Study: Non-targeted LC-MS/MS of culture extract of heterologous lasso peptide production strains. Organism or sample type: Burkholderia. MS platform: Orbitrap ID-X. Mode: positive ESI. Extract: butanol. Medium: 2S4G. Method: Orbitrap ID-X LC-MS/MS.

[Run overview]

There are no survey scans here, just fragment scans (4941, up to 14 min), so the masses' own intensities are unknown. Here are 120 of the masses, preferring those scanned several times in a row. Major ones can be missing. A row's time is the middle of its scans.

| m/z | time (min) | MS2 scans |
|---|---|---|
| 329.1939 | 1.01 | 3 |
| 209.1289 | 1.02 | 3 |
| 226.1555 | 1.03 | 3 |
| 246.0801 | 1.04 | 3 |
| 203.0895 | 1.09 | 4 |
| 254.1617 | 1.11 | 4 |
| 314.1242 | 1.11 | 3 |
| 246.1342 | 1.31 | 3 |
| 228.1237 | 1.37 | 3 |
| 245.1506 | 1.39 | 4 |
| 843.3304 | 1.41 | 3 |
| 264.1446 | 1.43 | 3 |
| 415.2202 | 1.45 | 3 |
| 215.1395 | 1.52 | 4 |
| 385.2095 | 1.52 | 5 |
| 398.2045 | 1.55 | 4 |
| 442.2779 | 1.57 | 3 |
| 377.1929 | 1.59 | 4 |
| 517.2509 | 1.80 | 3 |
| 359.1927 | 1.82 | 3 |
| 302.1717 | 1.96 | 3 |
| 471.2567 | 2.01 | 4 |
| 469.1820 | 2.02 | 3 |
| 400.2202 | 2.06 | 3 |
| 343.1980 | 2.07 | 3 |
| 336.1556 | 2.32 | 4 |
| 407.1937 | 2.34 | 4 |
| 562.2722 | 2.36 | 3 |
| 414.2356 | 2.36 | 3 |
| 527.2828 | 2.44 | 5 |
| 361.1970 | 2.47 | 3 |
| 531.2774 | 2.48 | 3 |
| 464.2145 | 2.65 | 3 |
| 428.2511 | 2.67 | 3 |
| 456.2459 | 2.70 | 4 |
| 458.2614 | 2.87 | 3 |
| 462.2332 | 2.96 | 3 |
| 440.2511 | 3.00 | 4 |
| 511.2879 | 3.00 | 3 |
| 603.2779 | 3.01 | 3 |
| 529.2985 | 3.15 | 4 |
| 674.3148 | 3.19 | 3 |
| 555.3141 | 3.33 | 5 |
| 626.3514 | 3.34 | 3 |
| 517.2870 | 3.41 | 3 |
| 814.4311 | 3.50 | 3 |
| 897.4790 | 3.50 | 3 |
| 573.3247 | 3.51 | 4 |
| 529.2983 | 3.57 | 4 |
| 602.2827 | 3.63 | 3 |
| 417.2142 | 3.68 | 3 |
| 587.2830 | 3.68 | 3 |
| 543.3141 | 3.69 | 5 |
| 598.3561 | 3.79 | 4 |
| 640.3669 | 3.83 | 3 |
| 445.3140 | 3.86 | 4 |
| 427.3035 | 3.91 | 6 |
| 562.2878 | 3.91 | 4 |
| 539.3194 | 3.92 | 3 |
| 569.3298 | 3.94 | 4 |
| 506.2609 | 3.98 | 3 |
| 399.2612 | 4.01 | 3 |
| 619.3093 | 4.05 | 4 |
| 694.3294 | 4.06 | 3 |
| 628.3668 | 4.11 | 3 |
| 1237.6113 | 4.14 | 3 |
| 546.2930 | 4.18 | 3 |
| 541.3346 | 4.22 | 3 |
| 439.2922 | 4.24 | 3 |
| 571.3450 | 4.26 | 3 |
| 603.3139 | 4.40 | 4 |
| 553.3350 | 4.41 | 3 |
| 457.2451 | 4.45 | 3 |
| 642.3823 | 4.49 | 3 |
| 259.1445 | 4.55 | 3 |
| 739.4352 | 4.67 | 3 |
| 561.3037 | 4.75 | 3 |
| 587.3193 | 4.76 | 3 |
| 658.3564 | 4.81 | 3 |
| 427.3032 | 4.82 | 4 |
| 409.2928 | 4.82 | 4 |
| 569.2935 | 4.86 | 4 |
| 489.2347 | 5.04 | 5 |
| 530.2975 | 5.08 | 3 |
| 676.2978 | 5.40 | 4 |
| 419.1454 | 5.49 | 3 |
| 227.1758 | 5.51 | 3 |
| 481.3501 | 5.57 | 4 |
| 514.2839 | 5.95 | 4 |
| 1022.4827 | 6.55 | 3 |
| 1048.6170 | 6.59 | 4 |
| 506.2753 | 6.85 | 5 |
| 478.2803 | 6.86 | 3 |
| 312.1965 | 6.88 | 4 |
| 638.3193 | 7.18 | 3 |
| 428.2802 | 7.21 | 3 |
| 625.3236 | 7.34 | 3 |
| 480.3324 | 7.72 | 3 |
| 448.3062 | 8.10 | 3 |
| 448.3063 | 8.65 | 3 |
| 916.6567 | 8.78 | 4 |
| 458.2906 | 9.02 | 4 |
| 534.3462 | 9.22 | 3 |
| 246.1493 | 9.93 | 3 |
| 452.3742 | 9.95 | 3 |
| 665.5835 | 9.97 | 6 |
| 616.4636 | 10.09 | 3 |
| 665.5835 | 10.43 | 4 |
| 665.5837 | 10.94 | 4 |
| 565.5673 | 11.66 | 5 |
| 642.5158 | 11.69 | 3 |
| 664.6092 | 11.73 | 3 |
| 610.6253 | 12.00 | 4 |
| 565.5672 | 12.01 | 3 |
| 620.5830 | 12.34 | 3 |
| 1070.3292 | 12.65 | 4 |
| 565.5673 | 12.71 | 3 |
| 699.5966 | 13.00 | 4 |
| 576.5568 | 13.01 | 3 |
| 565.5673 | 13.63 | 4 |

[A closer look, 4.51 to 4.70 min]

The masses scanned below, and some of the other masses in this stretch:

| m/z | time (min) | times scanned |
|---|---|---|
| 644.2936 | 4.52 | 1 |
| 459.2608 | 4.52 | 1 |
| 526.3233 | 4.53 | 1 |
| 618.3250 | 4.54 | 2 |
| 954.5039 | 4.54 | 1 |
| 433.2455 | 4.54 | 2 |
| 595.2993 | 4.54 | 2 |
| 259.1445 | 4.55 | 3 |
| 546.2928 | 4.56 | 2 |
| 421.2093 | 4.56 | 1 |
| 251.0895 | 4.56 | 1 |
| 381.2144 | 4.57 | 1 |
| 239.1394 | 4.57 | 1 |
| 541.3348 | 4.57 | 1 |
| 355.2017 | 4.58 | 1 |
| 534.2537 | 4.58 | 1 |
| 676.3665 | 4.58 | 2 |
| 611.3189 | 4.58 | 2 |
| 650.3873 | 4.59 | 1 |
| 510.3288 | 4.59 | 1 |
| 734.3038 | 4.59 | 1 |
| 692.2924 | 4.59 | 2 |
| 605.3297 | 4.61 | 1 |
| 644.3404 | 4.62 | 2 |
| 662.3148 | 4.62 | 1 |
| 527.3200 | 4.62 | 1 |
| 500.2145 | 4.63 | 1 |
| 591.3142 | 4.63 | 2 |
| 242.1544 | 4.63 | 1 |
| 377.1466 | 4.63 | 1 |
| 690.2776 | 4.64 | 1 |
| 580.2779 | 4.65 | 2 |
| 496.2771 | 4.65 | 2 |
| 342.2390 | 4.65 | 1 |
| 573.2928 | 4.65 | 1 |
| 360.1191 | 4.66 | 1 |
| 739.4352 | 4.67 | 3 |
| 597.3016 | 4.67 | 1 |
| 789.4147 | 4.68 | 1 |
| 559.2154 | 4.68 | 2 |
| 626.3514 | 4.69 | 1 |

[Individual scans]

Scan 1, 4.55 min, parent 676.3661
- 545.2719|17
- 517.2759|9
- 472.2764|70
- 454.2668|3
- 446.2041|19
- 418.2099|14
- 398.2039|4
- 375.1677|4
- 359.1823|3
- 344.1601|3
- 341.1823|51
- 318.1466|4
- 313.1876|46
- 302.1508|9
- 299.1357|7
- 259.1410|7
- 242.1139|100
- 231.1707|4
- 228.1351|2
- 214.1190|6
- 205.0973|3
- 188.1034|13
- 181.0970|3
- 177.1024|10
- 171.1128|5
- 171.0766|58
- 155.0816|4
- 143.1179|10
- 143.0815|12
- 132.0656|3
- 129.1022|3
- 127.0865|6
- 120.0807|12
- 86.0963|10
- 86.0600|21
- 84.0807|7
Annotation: C32H50N7O9+; most likely C32H49N7O9 as [M+H]+. No structure assigned. Confidence 0.99. Class: Carboxylic acids and derivatives.
Assigned peaks: 84.0807: C5H10N+ | 86.0600: C4H8NO+ | 86.0963: C5H12N+ | 120.0807: C8H10N+ | 127.0865: C6H11N2O+ | 143.0815: C6H11N2O2+ | 143.1179: C7H15N2O+ | 171.0766: C7H11N2O3+ | 171.1128: C8H15N2O2+ | 177.1024: C10H13N2O+ | 188.1034: C7H14N3O3+ | 214.1190: C9H16N3O3+ | 242.1139: C10H16N3O4+ | 259.1410: C10H19N4O4+ | 299.1357: C12H19N4O5+ | 302.1508: C16H20N3O3+ | 313.1876: C14H25N4O4+ | 318.1466: C17H16N7+ | 341.1823: C15H25N4O5+ | 446.2041: C21H28N5O6+ | 472.2764: C21H38N5O7+ | 517.2759: C25H37N6O6+ | 545.2719: C26H37N6O7+

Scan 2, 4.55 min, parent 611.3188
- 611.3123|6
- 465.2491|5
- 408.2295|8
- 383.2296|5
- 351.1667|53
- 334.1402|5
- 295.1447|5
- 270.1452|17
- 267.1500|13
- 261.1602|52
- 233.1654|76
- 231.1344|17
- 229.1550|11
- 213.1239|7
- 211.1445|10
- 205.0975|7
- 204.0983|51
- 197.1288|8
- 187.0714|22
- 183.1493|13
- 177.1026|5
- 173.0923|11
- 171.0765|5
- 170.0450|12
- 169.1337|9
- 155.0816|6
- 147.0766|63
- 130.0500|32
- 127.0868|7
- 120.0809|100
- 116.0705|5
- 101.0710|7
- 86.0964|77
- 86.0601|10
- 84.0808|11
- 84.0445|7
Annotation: C31H43N6O7+; most likely C31H42N6O7 as [M+H]+. No structure assigned. Confidence 1.00. Class: Polypeptides.
Assigned peaks: 84.0445: C4H6NO+ | 84.0808: C5H10N+ | 86.0601: C4H8NO+ | 86.0964: C5H12N+ | 101.0710: C4H9N2O+ | 116.0705: C5H10NO2+ | 120.0809: C8H10N+ | 127.0868: C6H11N2O+ | 130.0500: C5H8NO3+ | 147.0766: C5H11N2O3+ | 155.0816: C7H11N2O2+ | 169.1337: C9H17N2O+ | 170.0450: C7H8NO4+ | 171.0765: C7H11N2O3+ | 173.0923: C7H13N2O3+ | 177.1026: C10H13N2O+ | 183.1493: C10H19N2O+ | 187.0714: C7H11N2O4+ | 197.1288: C10H17N2O2+ | 204.0983: C7H14N3O4+ | 205.0975: C11H13N2O2+ | 211.1445: C11H19N2O2+ | 213.1239: C10H17N2O3+ | 229.1550: C11H21N2O3+ | 231.1344: C10H19N2O4+ | 233.1654: C14H21N2O+ | 261.1602: C15H21N2O2+ | 267.1500: C17H19N2O+ | 270.1452: C12H20N3O4+ | 295.1447: C18H19N2O2+ | 334.1402: C16H20N3O5+ | 351.1667: C16H23N4O5+ | 383.2296: C18H31N4O5+ | 465.2491: C26H33N4O4+ | 611.3123: C31H43N6O7+ precursor

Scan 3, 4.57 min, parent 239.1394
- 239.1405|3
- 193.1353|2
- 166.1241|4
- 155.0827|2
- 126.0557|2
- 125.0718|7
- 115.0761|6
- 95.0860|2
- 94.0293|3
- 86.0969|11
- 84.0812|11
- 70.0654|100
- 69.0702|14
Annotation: The ion is C12H19N2O3+. Confidence 0.94.
Assigned peaks: 69.0702: C5H9+ | 70.0654: C4H8N+ | 84.0812: C5H10N+ | 86.0969: C5H12N+ | 115.0761: C6H11O2+ | 125.0718: C6H9N2O+ | 239.1405: C12H19N2O3+ precursor

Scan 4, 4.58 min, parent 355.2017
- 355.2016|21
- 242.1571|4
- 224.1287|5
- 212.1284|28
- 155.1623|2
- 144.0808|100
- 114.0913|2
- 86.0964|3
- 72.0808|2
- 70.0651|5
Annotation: Level 2: Yohimbine | C21H26N2O3 | [M+H]+ | COC(=O)C1C(O)CCC2CN3CCc4c([nH]c5ccccc45)C3CC21. Compound class: Alkaloids and derivatives > Yohimbine alkaloids.
Assigned peaks: 144.0808: C10H10N+ | 212.1284: C11H18NO3+ | 224.1287: C12H18NO3+ | 355.2016: C21H27N2O3+ precursor

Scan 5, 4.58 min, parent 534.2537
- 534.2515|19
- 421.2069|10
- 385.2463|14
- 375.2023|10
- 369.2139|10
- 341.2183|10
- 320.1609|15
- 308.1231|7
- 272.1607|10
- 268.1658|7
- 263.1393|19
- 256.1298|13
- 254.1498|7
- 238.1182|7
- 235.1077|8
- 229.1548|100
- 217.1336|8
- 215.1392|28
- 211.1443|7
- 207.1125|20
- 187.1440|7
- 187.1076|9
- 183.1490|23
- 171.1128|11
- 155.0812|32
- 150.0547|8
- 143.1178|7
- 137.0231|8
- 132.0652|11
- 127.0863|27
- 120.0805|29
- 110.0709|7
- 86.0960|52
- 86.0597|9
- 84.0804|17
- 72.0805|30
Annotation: C23H37N5NaO8+; most likely C23H37N5O8 as [M+Na]+. No structure assigned. Another ion of the same compound would help confirm this. Confidence 0.90.
Assigned peaks: 72.0805: C4H10N+ | 84.0804: C5H10N+ | 86.0597: C4H8NO+ | 86.0960: C5H12N+ | 110.0709: C5H8N3+ | 120.0805: C8H10N+ | 127.0863: C6H11N2O+ | 132.0652: C5H10NO3+ | 137.0231: C7H5O3+ | 143.1178: C7H15N2O+ | 150.0547: C8H8NO2+ | 155.0812: C7H11N2O2+ | 171.1128: C8H15N2O2+ | 183.1490: C10H19N2O+ | 187.1076: C8H15N2O3+ | 187.1440: C9H19N2O2+ | 207.1125: C11H15N2O2+ | 211.1443: C11H19N2O2+ | 215.1392: C10H19N2O3+ | 217.1336: C13H17N2O+ | 229.1548: C11H21N2O3+ | 235.1077: C12H15N2O3+ | 238.1182: C11H16N3O3+ | 254.1498: C12H20N3O3+ | 256.1298: C11H18N3O4+ | 263.1393: C14H19N2O3+ | 268.1658: C13H22N3O3+ | 272.1607: C12H22N3O4+ | 320.1609: C16H22N3O4+ | 534.2515: C23H37N5NaO8+ precursor

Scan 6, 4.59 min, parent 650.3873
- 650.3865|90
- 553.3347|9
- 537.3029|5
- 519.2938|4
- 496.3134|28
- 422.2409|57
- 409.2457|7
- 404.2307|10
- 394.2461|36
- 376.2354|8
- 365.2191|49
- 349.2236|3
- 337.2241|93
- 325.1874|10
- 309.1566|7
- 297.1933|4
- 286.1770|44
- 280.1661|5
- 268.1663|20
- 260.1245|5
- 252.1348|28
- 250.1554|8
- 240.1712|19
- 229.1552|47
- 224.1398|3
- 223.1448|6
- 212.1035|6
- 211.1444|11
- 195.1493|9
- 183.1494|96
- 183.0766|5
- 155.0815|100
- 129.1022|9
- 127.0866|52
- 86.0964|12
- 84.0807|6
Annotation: C31H52N7O8+; most likely C31H51N7O8 as [M+H]+. No structure assigned. Confidence 0.99. Class: Polypeptides.
Assigned peaks: 84.0807: C5H10N+ | 86.0964: C5H12N+ | 127.0866: C6H11N2O+ | 129.1022: C6H13N2O+ | 155.0815: C7H11N2O2+ | 183.0766: C8H11N2O3+ | 183.1494: C10H19N2O+ | 195.1493: C11H19N2O+ | 211.1444: C11H19N2O2+ | 212.1035: C9H14N3O3+ | 223.1448: C12H19N2O2+ | 229.1552: C11H21N2O3+ | 240.1712: C12H22N3O2+ | 250.1554: C13H20N3O2+ | 252.1348: C12H18N3O3+ | 260.1245: C10H18N3O5+ | 268.1663: C13H22N3O3+ | 280.1661: C14H22N3O3+ | 297.1933: C14H25N4O3+ | 309.1566: C14H21N4O4+ | 325.1874: C15H25N4O4+ | 337.2241: C17H29N4O3+ | 365.2191: C18H29N4O4+ | 376.2354: C19H30N5O3+ | 394.2461: C19H32N5O4+ | 409.2457: C20H33N4O5+ | 422.2409: C20H32N5O5+ | 496.3134: C24H42N5O6+ | 537.3029: C25H41N6O7+ | 553.3347: C26H45N6O7+ loss of C5H7NO | 650.3865: C31H52N7O8+ precursor

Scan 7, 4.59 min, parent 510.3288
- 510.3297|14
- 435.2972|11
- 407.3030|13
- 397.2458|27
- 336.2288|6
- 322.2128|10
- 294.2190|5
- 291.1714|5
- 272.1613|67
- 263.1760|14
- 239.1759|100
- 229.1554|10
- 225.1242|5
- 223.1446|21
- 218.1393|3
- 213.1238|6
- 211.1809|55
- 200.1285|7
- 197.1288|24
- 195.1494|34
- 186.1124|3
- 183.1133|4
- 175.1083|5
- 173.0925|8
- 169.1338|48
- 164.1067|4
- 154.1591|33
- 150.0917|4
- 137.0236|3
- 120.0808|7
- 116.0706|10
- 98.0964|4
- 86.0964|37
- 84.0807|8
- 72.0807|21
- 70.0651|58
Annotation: C25H44N5O6+; most likely C25H43N5O6 as [M+H]+. No structure assigned. This scan alone may not settle the call. Confidence 0.80.
Assigned peaks: 70.0651: C4H8N+ | 72.0807: C4H10N+ | 84.0807: C5H10N+ | 86.0964: C5H12N+ | 116.0706: C5H10NO2+ | 120.0808: C8H10N+ | 150.0917: C9H12NO+ | 154.1591: C10H20N+ | 169.1338: C9H17N2O+ | 173.0925: C7H13N2O3+ | 175.1083: C7H15N2O3+ | 195.1494: C11H19N2O+ | 197.1288: C10H17N2O2+ | 200.1285: C10H18NO3+ | 211.1809: C12H23N2O+ | 213.1238: C10H17N2O3+ | 223.1446: C12H19N2O2+ | 225.1242: C11H17N2O3+ | 229.1554: C11H21N2O3+ | 239.1759: C13H23N2O2+ | 263.1760: C15H23N2O2+ | 272.1613: C12H22N3O4+ | 291.1714: C16H23N2O3+ | 322.2128: C17H28N3O3+ | 336.2288: C18H30N3O3+ | 397.2458: C19H33N4O5+ | 435.2972: C23H39N4O4+ loss of C2H5NO2 | 510.3297: C25H44N5O6+ precursor

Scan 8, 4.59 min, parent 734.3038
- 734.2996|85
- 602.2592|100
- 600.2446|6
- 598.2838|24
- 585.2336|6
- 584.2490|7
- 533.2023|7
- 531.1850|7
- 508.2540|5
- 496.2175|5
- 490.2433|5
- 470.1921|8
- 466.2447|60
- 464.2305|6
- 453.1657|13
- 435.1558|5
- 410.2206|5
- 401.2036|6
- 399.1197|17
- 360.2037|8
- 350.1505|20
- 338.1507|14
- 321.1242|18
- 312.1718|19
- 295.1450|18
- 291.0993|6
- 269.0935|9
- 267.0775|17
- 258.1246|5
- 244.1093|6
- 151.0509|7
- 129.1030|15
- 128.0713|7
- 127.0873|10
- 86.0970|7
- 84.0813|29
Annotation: Neutral losses: C5H8O4 to 602.2592. By mass alone: 86.0970 C5H12N+, 84.0813 C5H10N+. Often a marker: 84.0813 (lysine or pipecolate immonium); isomers are possible. Formula: undetermined. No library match.

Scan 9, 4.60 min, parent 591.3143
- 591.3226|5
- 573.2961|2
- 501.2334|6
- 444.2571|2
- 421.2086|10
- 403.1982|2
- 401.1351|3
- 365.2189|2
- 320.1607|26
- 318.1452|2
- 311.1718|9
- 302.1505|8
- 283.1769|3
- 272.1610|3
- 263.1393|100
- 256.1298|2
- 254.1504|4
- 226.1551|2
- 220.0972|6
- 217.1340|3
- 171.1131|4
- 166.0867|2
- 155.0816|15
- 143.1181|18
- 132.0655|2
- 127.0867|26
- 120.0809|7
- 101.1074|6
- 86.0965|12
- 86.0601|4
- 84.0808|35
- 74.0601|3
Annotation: C28H43N6O8+; most likely C28H42N6O8 as [M+H]+. No structure assigned. Confidence 0.98. Class: Polypeptides.
Assigned peaks: 84.0808: C5H10N+ | 86.0965: C5H12N+ | 101.1074: C5H13N2+ | 120.0809: C8H10N+ | 127.0867: C6H11N2O+ | 143.1181: C7H15N2O+ | 155.0816: C7H11N2O2+ | 171.1131: C8H15N2O2+ | 220.0972: C12H14NO3+ | 263.1393: C14H19N2O3+ | 302.1505: C16H20N3O3+ | 311.1718: C14H23N4O4+ | 320.1607: C16H22N3O4+ | 421.2086: C20H29N4O6+ | 501.2334: C25H33N4O7+ loss of C3H10N2O

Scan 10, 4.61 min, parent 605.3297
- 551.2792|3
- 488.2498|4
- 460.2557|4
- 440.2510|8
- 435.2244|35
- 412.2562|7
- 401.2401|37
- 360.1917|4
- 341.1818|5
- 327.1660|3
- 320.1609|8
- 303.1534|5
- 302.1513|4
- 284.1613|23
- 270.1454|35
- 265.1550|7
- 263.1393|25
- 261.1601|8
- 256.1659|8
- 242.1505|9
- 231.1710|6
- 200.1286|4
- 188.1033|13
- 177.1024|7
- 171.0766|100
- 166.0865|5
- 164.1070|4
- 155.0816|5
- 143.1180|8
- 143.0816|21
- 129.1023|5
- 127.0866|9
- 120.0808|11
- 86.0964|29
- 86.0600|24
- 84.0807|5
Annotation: By mass alone: 171.0766 C7H11N2O3+, 166.0865 C9H12NO2+, 155.0816 C7H11N2O2+, 143.1180 C7H15N2O+, 143.0816 C6H11N2O2+, 129.1023 C6H13N2O+, 127.0866 C6H11N2O+, 120.0808 C8H10N+, 86.0964 C5H12N+, 86.0600 C4H8NO+, 84.0807 C5H10N+. Often a marker: 86.0964 (leucine or isoleucine immonium); isomers are possible. Candidate ion formulas, none certain: C29H45N6O8+, score 0.25. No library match.

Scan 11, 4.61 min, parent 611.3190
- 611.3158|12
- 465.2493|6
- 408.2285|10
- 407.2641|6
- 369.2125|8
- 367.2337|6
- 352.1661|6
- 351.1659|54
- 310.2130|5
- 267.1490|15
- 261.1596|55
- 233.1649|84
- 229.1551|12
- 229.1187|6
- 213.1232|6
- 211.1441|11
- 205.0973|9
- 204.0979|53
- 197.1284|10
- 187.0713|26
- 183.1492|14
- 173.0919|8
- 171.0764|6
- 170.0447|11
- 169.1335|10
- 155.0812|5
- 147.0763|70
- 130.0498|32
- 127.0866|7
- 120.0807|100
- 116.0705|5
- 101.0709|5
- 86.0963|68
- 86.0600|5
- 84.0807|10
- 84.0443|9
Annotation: C31H43N6O7+; most likely C31H42N6O7 as [M+H]+. No structure assigned. Confidence 1.00. Class: Polypeptides.
Assigned peaks: 84.0443: C4H6NO+ | 84.0807: C5H10N+ | 86.0600: C4H8NO+ | 86.0963: C5H12N+ | 101.0709: C4H9N2O+ | 116.0705: C5H10NO2+ | 120.0807: C8H10N+ | 127.0866: C6H11N2O+ | 130.0498: C5H8NO3+ | 147.0763: C5H11N2O3+ | 155.0812: C7H11N2O2+ | 169.1335: C9H17N2O+ | 170.0447: C7H8NO4+ | 171.0764: C7H11N2O3+ | 173.0919: C7H13N2O3+ | 183.1492: C10H19N2O+ | 187.0713: C7H11N2O4+ | 197.1284: C10H17N2O2+ | 204.0979: C7H14N3O4+ | 205.0973: C11H13N2O2+ | 211.1441: C11H19N2O2+ | 213.1232: C10H17N2O3+ | 229.1187: C10H17N2O4+ | 229.1551: C11H21N2O3+ | 233.1649: C14H21N2O+ | 261.1596: C15H21N2O2+ | 267.1490: C17H19N2O+ | 310.2130: C16H28N3O3+ | 351.1659: C16H23N4O5+ | 352.1661: C20H22N3O3+ | 367.2337: C18H31N4O4+ | 369.2125: C17H29N4O5+ | 407.2641: C21H35N4O4+ | 408.2285: C24H30N3O3+ | 465.2493: C26H33N4O4+ | 611.3158: C31H43N6O7+ precursor

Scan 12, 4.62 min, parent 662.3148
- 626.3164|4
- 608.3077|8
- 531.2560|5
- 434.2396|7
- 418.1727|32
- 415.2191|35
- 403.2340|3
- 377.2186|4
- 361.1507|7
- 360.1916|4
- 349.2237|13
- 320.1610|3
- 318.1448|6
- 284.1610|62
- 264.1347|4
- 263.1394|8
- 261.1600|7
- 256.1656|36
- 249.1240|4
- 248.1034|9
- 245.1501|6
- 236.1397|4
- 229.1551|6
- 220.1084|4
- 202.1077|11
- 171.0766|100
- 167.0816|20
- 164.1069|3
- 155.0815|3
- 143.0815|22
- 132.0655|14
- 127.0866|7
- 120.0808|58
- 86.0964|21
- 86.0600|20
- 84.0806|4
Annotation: C30H44N7O10+; most likely C30H43N7O10 as [M+H]+. No structure assigned. Confidence 0.89. Class: Polypeptides. This scan alone may not settle the call.
Assigned peaks: 86.0600: C4H8NO+ | 86.0964: C5H12N+ | 120.0808: C8H10N+ | 127.0866: C6H11N2O+ | 132.0655: C5H10NO3+ | 143.0815: C6H11N2O2+ | 167.0816: C8H11N2O2+ | 171.0766: C7H11N2O3+ | 202.1077: C9H16NO4+ | 229.1551: C11H21N2O3+ | 245.1501: C11H21N2O4+ | 248.1034: C12H14N3O3+ | 256.1656: C12H22N3O3+ | 261.1600: C15H21N2O2+ | 263.1394: C14H19N2O3+ | 264.1347: C13H18N3O3+ | 318.1448: C16H20N3O4+ | 415.2191: C18H31N4O7+ | 531.2560: C25H35N6O7+

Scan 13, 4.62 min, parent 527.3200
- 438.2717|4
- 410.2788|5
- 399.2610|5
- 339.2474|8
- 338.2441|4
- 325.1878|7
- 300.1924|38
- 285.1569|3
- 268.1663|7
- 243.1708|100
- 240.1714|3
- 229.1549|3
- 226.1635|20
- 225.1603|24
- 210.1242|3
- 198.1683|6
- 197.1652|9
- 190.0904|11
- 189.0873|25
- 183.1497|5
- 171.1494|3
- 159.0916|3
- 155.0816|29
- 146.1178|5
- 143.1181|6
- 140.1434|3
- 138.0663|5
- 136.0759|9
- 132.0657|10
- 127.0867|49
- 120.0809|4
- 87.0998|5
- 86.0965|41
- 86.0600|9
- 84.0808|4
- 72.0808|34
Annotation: Best ion formula, uncertain: C24H43N6O7+. Confidence 0.57.
Assigned peaks: 72.0808: C4H10N+ | 86.0600: C4H8NO+ | 86.0965: C5H12N+ | 127.0867: C6H11N2O+ | 132.0657: C5H10NO3+ | 136.0759: C8H10NO+ | 138.0663: C6H8N3O+ | 143.1181: C7H15N2O+ | 146.1178: C7H16NO2+ | 155.0816: C7H11N2O2+ | 183.1497: C10H19N2O+ | 189.0873: C7H13N2O4+ | 197.1652: C11H21N2O+ | 225.1603: C12H21N2O2+ | 243.1708: C12H23N2O3+ | 268.1663: C13H22N3O3+ | 300.1924: C14H26N3O4+ | 325.1878: C15H25N4O4+ | 338.2441: C18H32N3O3+ | 399.2610: C19H35N4O5+

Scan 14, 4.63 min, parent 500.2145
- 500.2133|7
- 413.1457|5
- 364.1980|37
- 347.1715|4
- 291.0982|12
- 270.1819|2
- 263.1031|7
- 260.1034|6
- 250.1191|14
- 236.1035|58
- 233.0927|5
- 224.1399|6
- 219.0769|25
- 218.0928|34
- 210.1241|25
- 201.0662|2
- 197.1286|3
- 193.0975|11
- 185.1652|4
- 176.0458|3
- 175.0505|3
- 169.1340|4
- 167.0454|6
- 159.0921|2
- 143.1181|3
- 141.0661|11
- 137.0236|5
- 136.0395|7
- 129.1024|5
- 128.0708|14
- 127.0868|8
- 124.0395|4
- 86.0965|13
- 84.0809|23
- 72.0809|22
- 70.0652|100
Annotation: Best ion formula, uncertain: C24H30N5O7+. Confidence 0.63.
Assigned peaks: 70.0652: C4H8N+ | 72.0809: C4H10N+ | 84.0809: C5H10N+ | 86.0965: C5H12N+ | 124.0395: C6H6NO2+ | 127.0868: C6H11N2O+ | 128.0708: C6H10NO2+ | 129.1024: C6H13N2O+ | 136.0395: C7H6NO2+ | 137.0236: C7H5O3+ | 141.0661: C6H9N2O2+ | 167.0454: C7H7N2O3+ | 193.0975: C10H13N2O2+ | 210.1241: C10H16N3O2+ | 218.0928: C11H12N3O2+ | 219.0769: C11H11N2O3+ | 224.1399: C11H18N3O2+ | 233.0927: C12H13N2O3+ | 236.1035: C11H14N3O3+ | 250.1191: C12H16N3O3+ | 260.1034: C13H14N3O3+ | 263.1031: C13H15N2O4+ | 291.0982: C14H15N2O5+ | 364.1980: C17H26N5O4+ | 413.1457: C20H21N4O6+ loss of C4H9NO | 500.2133: C24H30N5O7+ precursor

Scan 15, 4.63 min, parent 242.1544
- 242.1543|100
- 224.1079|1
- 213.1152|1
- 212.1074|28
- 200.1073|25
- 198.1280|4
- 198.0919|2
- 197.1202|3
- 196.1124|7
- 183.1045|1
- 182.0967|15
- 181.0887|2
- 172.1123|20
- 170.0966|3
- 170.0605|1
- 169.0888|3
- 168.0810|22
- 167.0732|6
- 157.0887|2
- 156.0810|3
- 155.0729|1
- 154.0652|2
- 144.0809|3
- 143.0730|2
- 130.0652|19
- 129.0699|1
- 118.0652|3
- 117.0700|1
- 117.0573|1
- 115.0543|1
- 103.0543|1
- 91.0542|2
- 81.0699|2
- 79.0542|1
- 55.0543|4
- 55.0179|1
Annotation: The ion is C16H20NO+. Confidence 0.99.
Assigned peaks: 55.0543: C4H7+ | 81.0699: C6H9+ | 91.0542: C7H7+ | 118.0652: C8H8N+ | 129.0699: C10H9+ | 130.0652: C9H8N+ | 144.0809: C10H10N+ loss of C6H10O | 154.0652: C11H8N+ loss of C5H12O | 156.0810: C11H10N+ loss of C5H10O | 167.0732: C12H9N+• | 168.0810: C12H10N+ loss of C4H10O | 169.0888: C12H11N+• | 170.0966: C12H12N+ loss of C4H8O | 172.1123: C12H14N+ loss of C4H6O | 182.0967: C13H12N+ loss of C3H8O | 196.1124: C14H14N+ loss of C2H6O | 197.1202: C14H15N+• | 198.0919: C13H12NO+ loss of C3H8 | 198.1280: C14H16N+ loss of C2H4O | 200.1073: C13H14NO+ loss of C3H6 | 212.1074: C14H14NO+ loss of C2H6 | 242.1543: C16H20NO+ precursor

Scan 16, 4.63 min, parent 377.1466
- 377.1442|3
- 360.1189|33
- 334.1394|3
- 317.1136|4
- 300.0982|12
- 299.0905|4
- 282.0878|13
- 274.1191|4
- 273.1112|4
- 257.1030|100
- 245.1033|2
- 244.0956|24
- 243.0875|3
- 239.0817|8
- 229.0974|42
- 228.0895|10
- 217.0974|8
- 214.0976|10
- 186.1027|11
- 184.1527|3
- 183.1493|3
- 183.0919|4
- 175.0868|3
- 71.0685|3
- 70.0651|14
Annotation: Likely Riboflavin, Cc1cc2nc3c(=O)[nH]c(=O)nc-3n(CC(O)C(O)C(O)CO)c2cc1C (C17H20N4O6, [M+H]+). Confidence 0.82. Class: Pteridines and derivatives.
Assigned peaks: 70.0651: C4H8N+ | 183.0919: C12H11N2+ | 186.1027: C11H12N3+ | 214.0976: C12H12N3O+ | 217.0974: C12H13N2O2+ | 229.0974: C13H13N2O2+ | 239.0817: C14H11N2O2+ | 244.0956: C12H12N4O2+• | 274.1191: C14H16N3O3+ | 282.0878: C15H12N3O3+ | 300.0982: C15H14N3O4+ loss of C2H7NO2 | 317.1136: C16H17N2O5+ loss of CH4N2O | 360.1189: C17H18N3O6+ loss of NH3 | 377.1442: C17H21N4O6+ precursor
Chance of each structure for C17H20N4O6 [M+H]+: Riboflavin, Cc1cc2nc3c(=O)[nH]c(=O)nc-3n(CC(O)C(O)C(O)CO)c2cc1C 82% | not listed 18%

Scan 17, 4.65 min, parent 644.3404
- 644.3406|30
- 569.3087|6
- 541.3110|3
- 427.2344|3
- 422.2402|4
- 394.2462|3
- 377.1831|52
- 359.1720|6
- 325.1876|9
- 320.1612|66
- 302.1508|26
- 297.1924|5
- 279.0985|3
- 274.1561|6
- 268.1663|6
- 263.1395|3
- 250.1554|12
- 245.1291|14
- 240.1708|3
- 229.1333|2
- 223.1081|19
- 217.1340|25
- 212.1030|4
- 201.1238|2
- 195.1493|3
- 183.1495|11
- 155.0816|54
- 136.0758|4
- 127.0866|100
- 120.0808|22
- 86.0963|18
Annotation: The ion is C31H46N7O8+. Another ion of the same compound would help confirm this. Confidence 0.97.
Assigned peaks: 86.0963: C5H12N+ | 120.0808: C8H10N+ | 127.0866: C6H11N2O+ | 155.0816: C7H11N2O2+ | 183.1495: C10H19N2O+ | 212.1030: C9H14N3O3+ | 217.1340: C13H17N2O+ | 223.1081: C11H15N2O3+ | 245.1291: C14H17N2O2+ | 250.1554: C13H20N3O2+ | 268.1663: C13H22N3O3+ | 274.1561: C15H20N3O2+ | 297.1924: C14H25N4O3+ | 302.1508: C16H20N3O3+ | 325.1876: C15H25N4O4+ | 359.1720: C18H23N4O4+ | 377.1831: C18H25N4O5+ | 569.3087: C29H41N6O6+ loss of C2H5NO2 | 644.3406: C31H46N7O8+ precursor

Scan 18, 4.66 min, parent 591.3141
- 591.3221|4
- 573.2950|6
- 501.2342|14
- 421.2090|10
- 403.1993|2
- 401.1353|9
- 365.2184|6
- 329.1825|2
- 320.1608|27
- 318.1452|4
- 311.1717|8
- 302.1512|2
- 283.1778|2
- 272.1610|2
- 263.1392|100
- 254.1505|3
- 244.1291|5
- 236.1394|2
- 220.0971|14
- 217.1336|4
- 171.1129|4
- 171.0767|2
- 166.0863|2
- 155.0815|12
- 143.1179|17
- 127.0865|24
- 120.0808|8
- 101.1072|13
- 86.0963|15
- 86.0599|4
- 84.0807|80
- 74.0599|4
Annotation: C28H43N6O8+; most likely C28H42N6O8 as [M+H]+. No structure assigned. Confidence 0.98. Class: Polypeptides.
Assigned peaks: 84.0807: C5H10N+ | 86.0963: C5H12N+ | 101.1072: C5H13N2+ | 120.0808: C8H10N+ | 127.0865: C6H11N2O+ | 143.1179: C7H15N2O+ | 155.0815: C7H11N2O2+ | 220.0971: C12H14NO3+ | 244.1291: C10H18N3O4+ | 263.1392: C14H19N2O3+ | 311.1717: C14H23N4O4+ | 320.1608: C16H22N3O4+ | 401.1353: C20H21N2O7+ | 421.2090: C20H29N4O6+ | 501.2342: C25H33N4O7+ loss of C3H10N2O

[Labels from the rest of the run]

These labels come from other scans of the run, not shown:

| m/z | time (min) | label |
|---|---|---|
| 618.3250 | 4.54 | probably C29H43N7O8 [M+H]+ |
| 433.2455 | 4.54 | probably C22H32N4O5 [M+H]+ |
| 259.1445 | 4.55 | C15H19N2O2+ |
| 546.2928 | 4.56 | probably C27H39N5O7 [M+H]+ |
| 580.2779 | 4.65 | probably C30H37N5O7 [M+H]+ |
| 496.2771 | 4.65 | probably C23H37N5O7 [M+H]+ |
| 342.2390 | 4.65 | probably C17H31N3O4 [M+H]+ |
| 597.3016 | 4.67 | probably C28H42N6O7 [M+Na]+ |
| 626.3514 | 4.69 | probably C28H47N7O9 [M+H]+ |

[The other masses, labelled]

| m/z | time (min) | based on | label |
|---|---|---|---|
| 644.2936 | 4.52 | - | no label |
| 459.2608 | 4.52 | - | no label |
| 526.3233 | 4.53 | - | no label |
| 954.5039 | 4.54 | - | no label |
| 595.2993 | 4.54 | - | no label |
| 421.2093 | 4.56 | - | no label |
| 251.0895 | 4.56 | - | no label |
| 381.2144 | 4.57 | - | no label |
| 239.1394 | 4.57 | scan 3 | C12H19N2O3+ |
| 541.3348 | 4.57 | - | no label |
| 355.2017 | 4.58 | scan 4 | putatively Yohimbine, C21H26N2O3 [M+H]+ |
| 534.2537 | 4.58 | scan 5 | probably C23H37N5O8 [M+Na]+ |
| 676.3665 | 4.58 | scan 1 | probably C32H49N7O9 [M+H]+ |
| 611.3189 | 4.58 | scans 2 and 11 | probably C31H42N6O7 [M+H]+ |
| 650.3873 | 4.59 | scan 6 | probably C31H51N7O8 [M+H]+ |
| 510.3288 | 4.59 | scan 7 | probably C25H43N5O6 [M+H]+ |
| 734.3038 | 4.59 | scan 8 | no label |
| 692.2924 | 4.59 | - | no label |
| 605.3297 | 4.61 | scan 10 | no label |
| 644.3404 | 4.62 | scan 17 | probably C31H46N7O8+ |
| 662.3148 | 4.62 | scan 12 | probably C30H43N7O10 [M+H]+ |
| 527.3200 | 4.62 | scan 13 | tentatively C24H43N6O7+ |
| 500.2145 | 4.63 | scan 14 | tentatively C24H30N5O7+ |
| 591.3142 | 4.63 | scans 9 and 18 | probably C28H42N6O8 [M+H]+ |
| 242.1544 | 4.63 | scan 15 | C16H20NO+ |
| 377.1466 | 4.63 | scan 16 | likely Riboflavin, C17H20N4O6 [M+H]+ |
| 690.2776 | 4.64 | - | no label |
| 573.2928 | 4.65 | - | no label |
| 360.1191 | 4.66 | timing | probably [M+H-NH3]+ of the molecule that gives 377.1466 (likely Riboflavin) |
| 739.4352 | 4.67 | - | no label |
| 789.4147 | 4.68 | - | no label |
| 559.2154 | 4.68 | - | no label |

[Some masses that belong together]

- At 4.63 min, 2 masses probably come from one molecule, likely Riboflavin (C17H20N4O6): 377.1466 [M+H]+ and 360.1191 [M+H-NH3]+.